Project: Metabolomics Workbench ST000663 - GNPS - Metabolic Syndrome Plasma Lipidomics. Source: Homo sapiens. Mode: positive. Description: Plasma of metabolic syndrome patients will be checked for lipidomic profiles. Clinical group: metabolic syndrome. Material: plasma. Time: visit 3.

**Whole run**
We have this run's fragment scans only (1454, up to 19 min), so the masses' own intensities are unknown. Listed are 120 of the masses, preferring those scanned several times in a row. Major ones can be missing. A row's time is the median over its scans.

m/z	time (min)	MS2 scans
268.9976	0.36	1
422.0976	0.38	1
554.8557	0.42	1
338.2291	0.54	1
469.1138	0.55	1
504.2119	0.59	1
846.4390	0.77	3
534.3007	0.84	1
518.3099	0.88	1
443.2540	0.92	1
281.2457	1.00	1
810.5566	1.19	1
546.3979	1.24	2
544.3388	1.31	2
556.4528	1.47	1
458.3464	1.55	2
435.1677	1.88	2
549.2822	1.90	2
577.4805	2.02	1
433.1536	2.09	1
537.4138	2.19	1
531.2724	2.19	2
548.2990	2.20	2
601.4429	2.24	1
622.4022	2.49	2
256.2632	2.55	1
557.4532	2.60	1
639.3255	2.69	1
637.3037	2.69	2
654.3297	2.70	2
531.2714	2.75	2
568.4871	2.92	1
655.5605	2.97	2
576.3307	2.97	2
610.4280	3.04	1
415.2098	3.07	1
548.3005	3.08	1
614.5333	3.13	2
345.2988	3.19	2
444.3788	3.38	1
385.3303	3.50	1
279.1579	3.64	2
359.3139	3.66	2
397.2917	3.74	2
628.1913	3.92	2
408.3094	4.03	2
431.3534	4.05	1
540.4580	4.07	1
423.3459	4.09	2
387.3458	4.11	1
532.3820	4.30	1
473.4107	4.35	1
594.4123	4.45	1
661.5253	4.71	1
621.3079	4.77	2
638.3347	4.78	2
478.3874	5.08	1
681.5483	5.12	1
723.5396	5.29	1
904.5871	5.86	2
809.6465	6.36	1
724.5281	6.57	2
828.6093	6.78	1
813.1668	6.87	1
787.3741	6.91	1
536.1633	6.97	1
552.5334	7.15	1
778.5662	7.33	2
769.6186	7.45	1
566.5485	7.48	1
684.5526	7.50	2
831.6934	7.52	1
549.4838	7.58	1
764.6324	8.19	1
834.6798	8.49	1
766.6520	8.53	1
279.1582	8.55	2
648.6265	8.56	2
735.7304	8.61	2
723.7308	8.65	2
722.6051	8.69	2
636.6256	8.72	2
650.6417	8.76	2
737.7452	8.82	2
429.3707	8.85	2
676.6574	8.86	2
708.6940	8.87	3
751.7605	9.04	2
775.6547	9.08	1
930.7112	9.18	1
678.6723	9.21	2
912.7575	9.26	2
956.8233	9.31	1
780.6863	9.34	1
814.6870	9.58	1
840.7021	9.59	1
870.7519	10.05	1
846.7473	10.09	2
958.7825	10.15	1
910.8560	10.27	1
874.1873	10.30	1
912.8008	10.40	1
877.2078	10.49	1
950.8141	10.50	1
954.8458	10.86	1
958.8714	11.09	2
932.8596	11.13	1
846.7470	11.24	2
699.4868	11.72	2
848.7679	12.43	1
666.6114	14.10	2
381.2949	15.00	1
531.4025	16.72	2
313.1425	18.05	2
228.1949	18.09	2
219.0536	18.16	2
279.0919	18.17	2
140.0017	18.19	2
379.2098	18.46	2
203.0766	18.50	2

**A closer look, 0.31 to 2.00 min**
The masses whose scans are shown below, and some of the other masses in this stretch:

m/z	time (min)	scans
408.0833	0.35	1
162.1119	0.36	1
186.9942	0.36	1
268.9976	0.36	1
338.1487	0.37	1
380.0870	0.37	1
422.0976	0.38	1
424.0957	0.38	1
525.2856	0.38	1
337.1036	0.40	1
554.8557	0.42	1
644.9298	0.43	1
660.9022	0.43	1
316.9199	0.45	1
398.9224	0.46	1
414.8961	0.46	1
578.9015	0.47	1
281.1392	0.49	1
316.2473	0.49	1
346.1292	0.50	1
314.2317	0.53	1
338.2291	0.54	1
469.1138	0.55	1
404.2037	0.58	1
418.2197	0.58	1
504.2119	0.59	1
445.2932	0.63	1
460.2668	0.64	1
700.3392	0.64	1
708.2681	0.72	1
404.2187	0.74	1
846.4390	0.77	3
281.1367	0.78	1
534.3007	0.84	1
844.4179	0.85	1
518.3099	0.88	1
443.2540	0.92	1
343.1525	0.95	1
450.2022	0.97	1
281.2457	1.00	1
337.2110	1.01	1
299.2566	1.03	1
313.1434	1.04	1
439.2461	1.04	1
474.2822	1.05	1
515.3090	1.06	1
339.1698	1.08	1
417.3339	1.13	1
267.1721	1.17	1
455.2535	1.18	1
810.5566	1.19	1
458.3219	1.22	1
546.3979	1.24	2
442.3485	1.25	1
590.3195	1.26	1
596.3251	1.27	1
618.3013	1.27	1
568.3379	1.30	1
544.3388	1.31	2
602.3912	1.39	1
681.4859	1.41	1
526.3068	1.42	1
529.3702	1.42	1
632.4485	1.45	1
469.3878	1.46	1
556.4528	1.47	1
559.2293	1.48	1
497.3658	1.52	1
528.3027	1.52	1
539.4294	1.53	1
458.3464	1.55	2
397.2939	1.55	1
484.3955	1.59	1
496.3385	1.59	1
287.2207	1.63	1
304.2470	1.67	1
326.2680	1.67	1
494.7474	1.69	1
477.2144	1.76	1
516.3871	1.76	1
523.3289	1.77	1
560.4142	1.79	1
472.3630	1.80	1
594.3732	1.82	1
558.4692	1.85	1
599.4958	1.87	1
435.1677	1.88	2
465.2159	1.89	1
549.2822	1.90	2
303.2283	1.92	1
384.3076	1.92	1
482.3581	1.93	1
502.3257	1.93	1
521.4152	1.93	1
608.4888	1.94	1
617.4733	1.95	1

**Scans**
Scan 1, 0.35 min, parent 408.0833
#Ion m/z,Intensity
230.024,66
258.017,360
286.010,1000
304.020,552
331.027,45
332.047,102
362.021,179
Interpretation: Tentative formulas, best first: C17H18N3O7S+, score 0.21. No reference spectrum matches.

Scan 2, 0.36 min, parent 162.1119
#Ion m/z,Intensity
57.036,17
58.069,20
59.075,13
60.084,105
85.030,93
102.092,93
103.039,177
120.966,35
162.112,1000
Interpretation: Composition C7H16NO3+; not identified further. Estimated probability 1.00.
Assigned peaks:
  85.030 C4H5O2+
  102.092 C5H12NO+ loss of C2H4O2
  103.039 C4H7O3+ loss of C3H9N
  162.112 precursor

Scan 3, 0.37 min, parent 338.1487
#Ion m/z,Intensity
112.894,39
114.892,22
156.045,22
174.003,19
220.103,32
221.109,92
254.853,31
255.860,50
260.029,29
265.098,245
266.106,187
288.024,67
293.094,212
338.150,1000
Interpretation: Tentative formulas, best first: C19H20N3O3+, score 0.43. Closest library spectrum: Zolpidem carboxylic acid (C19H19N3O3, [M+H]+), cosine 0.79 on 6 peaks; too weak to name it.

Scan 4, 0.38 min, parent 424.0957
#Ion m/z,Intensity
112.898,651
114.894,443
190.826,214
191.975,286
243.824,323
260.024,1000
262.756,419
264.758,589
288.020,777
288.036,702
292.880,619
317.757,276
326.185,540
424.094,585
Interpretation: Tentative composition C20H21ClNO7+. What was isolated is the M+2 isotope of that ion.

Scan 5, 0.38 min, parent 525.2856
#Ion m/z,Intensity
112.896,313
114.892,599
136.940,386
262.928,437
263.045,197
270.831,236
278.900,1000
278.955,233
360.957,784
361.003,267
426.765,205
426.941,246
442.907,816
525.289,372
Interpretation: Tentative composition C22H46NaO12+. Another ion of the same compound would help confirm this. Some main peaks are unassigned, so the spectrum may be mixed.

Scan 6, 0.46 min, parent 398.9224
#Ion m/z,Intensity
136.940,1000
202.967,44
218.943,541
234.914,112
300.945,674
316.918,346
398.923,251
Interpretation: Reads as inorganic or metal-containing ion. Estimated probability 0.80.

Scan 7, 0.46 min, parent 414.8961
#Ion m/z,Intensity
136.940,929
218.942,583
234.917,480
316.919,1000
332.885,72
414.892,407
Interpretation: Reads as inorganic or metal-containing ion. Estimated probability 0.80.

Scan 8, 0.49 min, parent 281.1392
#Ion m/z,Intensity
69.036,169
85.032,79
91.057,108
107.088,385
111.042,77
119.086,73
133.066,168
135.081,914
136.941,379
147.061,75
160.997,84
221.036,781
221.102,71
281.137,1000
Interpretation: Tentative composition C15H21O5+. A better scan would help confirm this.

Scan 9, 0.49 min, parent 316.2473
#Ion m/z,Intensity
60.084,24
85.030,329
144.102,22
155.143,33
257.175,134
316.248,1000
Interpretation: Lipid CAR 10:0 (C17H33NO4, [M+H]+), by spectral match.
Assigned peaks:
  144.102 C7H14NO2+
  155.143 C10H19O+
  257.175 C14H25O4+ loss of C3H9N
  316.248 precursor

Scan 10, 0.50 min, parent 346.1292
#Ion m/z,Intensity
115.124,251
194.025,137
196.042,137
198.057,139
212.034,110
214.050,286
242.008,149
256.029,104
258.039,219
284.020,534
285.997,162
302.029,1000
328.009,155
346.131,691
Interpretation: Reads as metal adduct ion. Estimated probability 0.61.

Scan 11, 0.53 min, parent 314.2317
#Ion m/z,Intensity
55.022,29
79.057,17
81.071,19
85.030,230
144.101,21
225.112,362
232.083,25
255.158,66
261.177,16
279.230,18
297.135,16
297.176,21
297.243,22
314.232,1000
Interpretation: [M+H]+ of CAR 10:1, C17H31NO4 (rule-based lipid annotation).
Assigned peaks:
  144.101 C7H14NO2+
  255.158 C14H23O4+ loss of C3H9N
  314.232 precursor

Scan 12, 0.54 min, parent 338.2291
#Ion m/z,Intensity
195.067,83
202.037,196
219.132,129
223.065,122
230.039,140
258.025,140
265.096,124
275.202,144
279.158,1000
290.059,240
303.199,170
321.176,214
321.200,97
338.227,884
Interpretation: Elutes with scan 9, and together they fit one molecule, C17H33NO4, as [M+H]+ there and [M+Na]+ here. From this scan alone: Losses from the precursor: C3H9N to 279.158. Tentative formulas, best first: C19H32NO4+, score 0.10. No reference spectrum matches.

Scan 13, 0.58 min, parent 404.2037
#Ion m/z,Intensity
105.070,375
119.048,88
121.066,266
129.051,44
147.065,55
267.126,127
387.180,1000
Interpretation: Likely formula C22H26O6 ([M+NH4]+, ion C22H30NO6+). Estimated probability 0.98.
Structure candidates for C22H26O6 [M+NH4]+, most likely first:
  Cc1ccc(C2OC3COC(c4ccc(C)cc4)OC3C(C(O)CO)O2)cc1 (47%)
  Cc1cccc(C2OC3COC(c4cccc(C)c4)OC3C(C(O)CO)O2)c1 (6%)
  Cc1ccccc1C1OC2COC(c3ccccc3C)OC2C(C(O)CO)O1 (5%)
  Cc1ccc(C2OCC(C3OC(c4ccc(C)cc4)OC3C(O)CO)O2)cc1 (4%)
  other (38%)
Assigned peaks:
  105.070 C8H9+
  119.048 C8H7O+
  121.066 C8H9O+
  147.065 C6H11O4+
  267.126 C17H17NO2+•
  387.180 C22H27O6+ loss of NH3

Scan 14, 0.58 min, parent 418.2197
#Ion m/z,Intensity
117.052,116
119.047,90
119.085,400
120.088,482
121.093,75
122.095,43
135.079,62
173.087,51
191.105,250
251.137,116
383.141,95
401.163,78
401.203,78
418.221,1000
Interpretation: Tentative composition C23H32NO6+.

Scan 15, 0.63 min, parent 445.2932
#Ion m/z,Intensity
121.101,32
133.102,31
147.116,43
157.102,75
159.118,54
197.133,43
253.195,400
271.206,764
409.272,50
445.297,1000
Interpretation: Likely formula C27H40O5 ([M+H]+, ion C27H41O5+). Estimated probability 0.96. Class: Steroids and steroid derivatives.
Assigned peaks:
  121.101 C9H13+
  133.102 C10H13+
  197.133 C15H17+
  253.195 C19H25+
  271.206 C19H27O+
  409.272 C27H37O3+ loss of 2 H2O
  445.297 precursor

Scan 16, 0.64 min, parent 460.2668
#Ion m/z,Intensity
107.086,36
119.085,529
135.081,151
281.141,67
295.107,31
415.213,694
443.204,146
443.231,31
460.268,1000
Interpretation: Tentative composition C26H38NO6+. Estimated probability 0.59.
Assigned peaks:
  107.086 C8H11+
  119.085 C9H11+
  135.081 C9H11O+
  415.213 C24H31O6+ loss of C2H7N
  460.268 precursor

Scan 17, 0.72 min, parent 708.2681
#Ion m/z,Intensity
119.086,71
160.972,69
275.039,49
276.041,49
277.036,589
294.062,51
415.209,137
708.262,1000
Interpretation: Tentative formulas, best first: C30H46NO18+, score 0.57. Assuming C30H46NO18+: assigned ions: 415.209 C24H31O6+, 294.062 C13H12NO7+, 277.036 C13H9O7+, 275.039 C10H11O9+, 160.972 C4HO7+, 119.086 C9H11+. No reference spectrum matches.

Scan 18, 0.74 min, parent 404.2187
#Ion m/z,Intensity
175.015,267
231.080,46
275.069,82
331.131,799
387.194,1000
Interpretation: Reads as metal adduct ion. Estimated probability 0.57.

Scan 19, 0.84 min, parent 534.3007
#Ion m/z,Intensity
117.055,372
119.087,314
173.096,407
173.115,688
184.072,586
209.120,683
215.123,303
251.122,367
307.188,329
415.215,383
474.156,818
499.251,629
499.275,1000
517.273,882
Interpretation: Low-mass fragments fit 117.055 C5H9O3+. No formula scored well. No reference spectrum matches.

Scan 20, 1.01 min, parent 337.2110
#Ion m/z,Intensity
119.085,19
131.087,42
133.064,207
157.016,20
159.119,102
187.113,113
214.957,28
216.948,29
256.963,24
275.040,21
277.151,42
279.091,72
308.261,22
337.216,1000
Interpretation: Low-mass fragments fit 131.087 C10H11+. No formula scored well. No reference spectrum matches.

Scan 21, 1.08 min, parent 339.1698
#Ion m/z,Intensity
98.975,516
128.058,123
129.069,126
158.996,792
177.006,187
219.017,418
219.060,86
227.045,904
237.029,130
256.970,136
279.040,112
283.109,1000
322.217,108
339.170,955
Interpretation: Tentative composition C20H23N2O3+.

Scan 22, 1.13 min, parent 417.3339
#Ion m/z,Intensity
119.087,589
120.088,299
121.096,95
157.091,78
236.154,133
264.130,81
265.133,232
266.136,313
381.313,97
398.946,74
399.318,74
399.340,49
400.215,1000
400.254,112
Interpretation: Tentative composition C27H45O3+.

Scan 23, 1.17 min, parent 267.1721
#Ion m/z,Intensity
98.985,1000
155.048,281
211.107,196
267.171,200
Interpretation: Best structure, with high confidence: Tributyl phosphate, CCCCOP(=O)(OCCCC)OCCCC (C12H27O4P, [M+H]+). Estimated probability 0.92.
Structure candidates for C12H27O4P [M+H]+, most likely first:
  Tributyl phosphate, CCCCOP(=O)(OCCCC)OCCCC (92%)
  other (8%)
Assigned peaks:
  98.985 H4O4P+
  155.048 C4H12O4P+
  267.171 precursor

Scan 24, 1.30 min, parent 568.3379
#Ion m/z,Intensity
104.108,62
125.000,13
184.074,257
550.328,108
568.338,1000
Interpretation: LPC 22:6, C30H50NO7P, [M+H]+; lysophosphatidylcholine by its class-specific fragments.
Assigned peaks:
  104.108 C5H14NO+
  125.000 C2H6O4P+
  184.074 C5H15NO4P+
  550.328 C30H49NO6P+ loss of H2O
  568.338 precursor

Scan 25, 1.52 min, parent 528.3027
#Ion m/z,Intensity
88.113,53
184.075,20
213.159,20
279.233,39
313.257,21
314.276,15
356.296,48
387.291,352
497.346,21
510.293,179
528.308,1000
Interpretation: Tentative composition C27H47NO7P+. A better scan would help confirm this. Estimated probability 0.87.
Assigned peaks:
  88.113 C5H14N+
  184.075 C12H10NO+
  279.233 C18H31O2+
  356.296 C24H38NO+
  387.291 C25H39O3+
  528.308 precursor

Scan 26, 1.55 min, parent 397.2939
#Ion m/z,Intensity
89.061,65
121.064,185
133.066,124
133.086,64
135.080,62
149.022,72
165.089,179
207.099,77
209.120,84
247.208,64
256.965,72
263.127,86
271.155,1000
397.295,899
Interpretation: Composition C23H41O5+; not identified further. Another ion of the same compound would help confirm this. Estimated probability 0.92.
Assigned peaks:
  121.064 C8H9O+
  135.080 C9H11O+
  149.022 C8H5O3+
  271.155 C14H23O5+
  397.295 precursor

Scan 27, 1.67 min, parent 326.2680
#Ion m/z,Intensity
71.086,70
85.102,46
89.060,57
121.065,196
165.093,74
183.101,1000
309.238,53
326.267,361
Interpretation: Likely formula C19H32O3 ([M+NH4]+, ion C19H36NO3+). Estimated probability 0.97.
Structure candidates for C19H32O3 [M+NH4]+, most likely first:
  2-[2-[4-(2-methyloctan-2-yl)phenoxy]ethoxy]ethanol, CCCCCCC(C)(C)c1ccc(OCCOCCO)cc1 (13%)
  2-[2-[4-(3,6-dimethylheptan-3-yl)phenoxy]ethoxy]ethanol, CCC(C)(CCC(C)C)c1ccc(OCCOCCO)cc1 (5%)
  2-[2-(4-nonan-2-ylphenoxy)ethoxy]ethanol, CCCCCCCC(C)c1ccc(OCCOCCO)cc1 (4%)
  other (78%)
Assigned peaks:
  71.086 C5H11+
  85.102 C6H13+
  121.065 C8H9O+
  183.101 C10H15O3+
  326.267 precursor

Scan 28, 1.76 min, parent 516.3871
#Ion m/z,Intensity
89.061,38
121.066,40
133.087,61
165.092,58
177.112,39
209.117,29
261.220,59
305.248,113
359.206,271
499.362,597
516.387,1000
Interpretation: Likely formula C28H50O7 ([M+NH4]+, ion C28H54NO7+). Estimated probability 0.97.
Structure candidates for C28H50O7 [M+NH4]+, most likely first:
  CCCCCCCCCCc1ccc(OCCOCCOCCOCCOCCOCCO)cc1 (20%)
  other (80%)
Assigned peaks:
  121.066 C8H9O+
  165.092 C10H13O2+
  209.117 C12H17O3+
  261.220 C18H29O+
  359.206 C18H31O7+
  499.362 C28H51O7+ loss of NH3
  516.387 precursor

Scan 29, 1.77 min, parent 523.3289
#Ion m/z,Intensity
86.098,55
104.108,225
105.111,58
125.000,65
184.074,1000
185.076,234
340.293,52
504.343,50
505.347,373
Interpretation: Low-mass fragments fit 104.108 C5H14NO+, 86.098 C5H12N+. No formula scored well. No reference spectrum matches.

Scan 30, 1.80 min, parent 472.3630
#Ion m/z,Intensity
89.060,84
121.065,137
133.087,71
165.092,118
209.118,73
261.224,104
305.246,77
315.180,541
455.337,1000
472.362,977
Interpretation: Likely formula C26H46O6 ([M+NH4]+, ion C26H50NO6+). Estimated probability 0.98.
Assigned peaks:
  121.065 C8H9O+
  165.092 C10H13O2+
  209.118 C12H17O3+
  315.180 C16H27O6+
  455.337 C26H47O6+ loss of NH3
  472.362 precursor

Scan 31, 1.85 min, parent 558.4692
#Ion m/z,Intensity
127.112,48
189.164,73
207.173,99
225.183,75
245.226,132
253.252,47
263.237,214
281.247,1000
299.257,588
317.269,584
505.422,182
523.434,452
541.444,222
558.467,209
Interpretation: Tentative composition C32H64NO6+. Estimated probability 0.89.
Assigned peaks:
  127.112 C8H15O+
  189.164 C14H21+
  207.173 C14H23O+
  245.226 C18H29+
  253.252 C17H33O+
  263.237 C18H31O+
  281.247 C18H33O2+
  299.257 C18H35O3+
  317.269 C18H37O4+
  505.422 C32H57O4+ loss of 2 H2O + NH3
  523.434 C32H59O5+ loss of H2O + NH3
  541.444 C32H61O6+ loss of NH3
  558.467 precursor

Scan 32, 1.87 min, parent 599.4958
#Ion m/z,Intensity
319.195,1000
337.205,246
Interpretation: Tentative composition C34H67N2O6+. Another ion of the same compound would help confirm this.

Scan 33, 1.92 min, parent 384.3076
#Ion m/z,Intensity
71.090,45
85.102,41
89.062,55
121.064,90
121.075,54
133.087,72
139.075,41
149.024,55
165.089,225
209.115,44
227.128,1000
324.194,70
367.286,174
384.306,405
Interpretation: Tentative formulas, best first: C22H42NO4+, score 0.35. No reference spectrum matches.

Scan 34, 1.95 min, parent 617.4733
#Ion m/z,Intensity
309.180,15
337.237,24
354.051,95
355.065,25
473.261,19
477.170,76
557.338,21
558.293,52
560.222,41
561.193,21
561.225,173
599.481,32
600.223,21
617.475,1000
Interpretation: Tentative composition C36H66NaO6+. Another ion of the same compound would help confirm this.

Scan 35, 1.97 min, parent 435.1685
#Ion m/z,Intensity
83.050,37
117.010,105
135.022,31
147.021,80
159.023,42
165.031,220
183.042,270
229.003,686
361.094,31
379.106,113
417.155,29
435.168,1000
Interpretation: Likely formula C19H32O7P2 ([M+H]+, ion C19H33O7P2+). Estimated probability 0.95. Class: Benzene and substituted derivatives.
Structure candidates for C19H32O7P2 [M+H]+, most likely first:
  CC(C)(C)c1ccc(OP2OCC(CO)(COP(O)O)CO2)c(C(C)(C)C)c1 (in silico) (20%)
  other (80%)
Assigned peaks:
  147.021 C5H8O3P+
  165.031 C5H10O4P+
  229.003 C5H11O6P2+
  379.106 C15H25O7P2+ loss of C4H8
  435.168 precursor

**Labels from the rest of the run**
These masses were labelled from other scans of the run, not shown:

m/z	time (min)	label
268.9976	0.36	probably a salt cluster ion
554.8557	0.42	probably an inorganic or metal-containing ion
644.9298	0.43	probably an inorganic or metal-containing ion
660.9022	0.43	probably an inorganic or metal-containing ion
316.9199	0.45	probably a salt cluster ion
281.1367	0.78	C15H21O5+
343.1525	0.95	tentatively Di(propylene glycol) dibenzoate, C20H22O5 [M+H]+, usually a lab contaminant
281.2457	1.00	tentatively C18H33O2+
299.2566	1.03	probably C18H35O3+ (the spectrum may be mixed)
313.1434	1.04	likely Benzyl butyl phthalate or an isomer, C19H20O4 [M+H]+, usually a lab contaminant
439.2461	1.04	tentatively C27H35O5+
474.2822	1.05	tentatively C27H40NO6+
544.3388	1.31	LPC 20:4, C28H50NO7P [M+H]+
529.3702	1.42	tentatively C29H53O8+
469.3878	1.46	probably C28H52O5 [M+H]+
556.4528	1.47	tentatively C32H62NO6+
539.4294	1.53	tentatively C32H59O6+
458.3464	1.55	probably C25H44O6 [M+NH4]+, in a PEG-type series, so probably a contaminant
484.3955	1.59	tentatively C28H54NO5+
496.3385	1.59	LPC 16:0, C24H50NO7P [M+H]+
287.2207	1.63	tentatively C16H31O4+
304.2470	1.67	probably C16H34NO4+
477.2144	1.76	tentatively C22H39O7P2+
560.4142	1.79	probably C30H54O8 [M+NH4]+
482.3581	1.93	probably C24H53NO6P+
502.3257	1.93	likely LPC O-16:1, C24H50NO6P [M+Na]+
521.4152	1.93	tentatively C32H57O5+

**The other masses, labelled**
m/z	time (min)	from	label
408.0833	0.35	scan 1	unknown
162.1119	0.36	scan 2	C7H16NO3+
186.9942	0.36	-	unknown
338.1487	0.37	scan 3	unknown
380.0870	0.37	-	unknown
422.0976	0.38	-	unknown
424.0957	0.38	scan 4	perhaps an isotope peak of C20H21ClNO7+
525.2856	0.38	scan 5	tentatively C22H46NaO12+ (the spectrum may be mixed)
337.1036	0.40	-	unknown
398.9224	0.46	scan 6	probably an inorganic or metal-containing ion
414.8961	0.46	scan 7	probably an inorganic or metal-containing ion
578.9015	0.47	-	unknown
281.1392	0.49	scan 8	tentatively C15H21O5+
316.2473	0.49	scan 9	putatively CAR 10:0, C17H33NO4 [M+H]+
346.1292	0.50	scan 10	probably a metal adduct ion
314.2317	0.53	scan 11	CAR 10:1, C17H31NO4 [M+H]+
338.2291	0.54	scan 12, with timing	probably [M+Na]+ of the molecule that gives 316.2473 (putatively CAR 10:0)
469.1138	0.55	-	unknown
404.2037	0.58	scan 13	probably C22H26O6 [M+NH4]+
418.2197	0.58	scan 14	tentatively C23H32NO6+
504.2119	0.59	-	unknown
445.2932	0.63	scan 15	probably C27H40O5 [M+H]+
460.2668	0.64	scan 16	tentatively C26H38NO6+
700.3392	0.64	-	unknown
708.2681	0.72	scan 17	unknown
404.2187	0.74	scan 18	probably a metal adduct ion
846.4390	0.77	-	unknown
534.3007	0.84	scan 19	unknown
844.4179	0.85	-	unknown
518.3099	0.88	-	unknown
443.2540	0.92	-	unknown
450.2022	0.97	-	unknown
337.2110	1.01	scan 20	unknown
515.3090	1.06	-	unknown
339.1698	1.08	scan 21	tentatively C20H23N2O3+
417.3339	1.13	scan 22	tentatively C27H45O3+
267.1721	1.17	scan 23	Tributyl phosphate, C12H27O4P [M+H]+, usually a lab contaminant
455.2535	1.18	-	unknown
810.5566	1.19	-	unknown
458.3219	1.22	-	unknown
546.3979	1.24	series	probably an ethoxylated polymer, one of a series with steps of C2H4O
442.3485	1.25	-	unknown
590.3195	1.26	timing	probably [M+Na]+ of the molecule that gives 568.3379 (LPC 22:6)
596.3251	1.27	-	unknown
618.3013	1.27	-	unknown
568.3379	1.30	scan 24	LPC 22:6, C30H50NO7P [M+H]+
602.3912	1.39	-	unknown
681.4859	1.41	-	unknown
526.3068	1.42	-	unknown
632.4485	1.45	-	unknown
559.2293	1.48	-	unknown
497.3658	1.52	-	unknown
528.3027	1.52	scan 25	tentatively C27H47NO7P+
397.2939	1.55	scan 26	probably C23H41O5+
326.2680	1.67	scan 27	probably C19H32O3 [M+NH4]+, in a PEG-type series, so probably a contaminant
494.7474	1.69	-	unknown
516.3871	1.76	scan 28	probably C28H50O7 [M+NH4]+
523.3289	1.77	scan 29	unknown
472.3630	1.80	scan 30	probably C26H46O6 [M+NH4]+
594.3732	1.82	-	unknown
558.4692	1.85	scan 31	tentatively C32H64NO6+
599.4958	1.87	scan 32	tentatively C34H67N2O6+
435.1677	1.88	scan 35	probably C19H32O7P2 [M+H]+
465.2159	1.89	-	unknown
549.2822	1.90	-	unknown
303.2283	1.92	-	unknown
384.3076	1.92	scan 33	unknown
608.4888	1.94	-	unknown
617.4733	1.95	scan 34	tentatively C36H66NaO6+

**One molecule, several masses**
- At 0.49 min, 2 masses probably come from one molecule, putatively CAR 10:0 (C17H33NO4): 316.2473 [M+H]+ and 338.2291 [M+Na]+.
- At 1.30 min, 2 masses probably come from one molecule, LPC 22:6 (C30H50NO7P): 568.3379 [M+H]+ and 590.3195 [M+Na]+.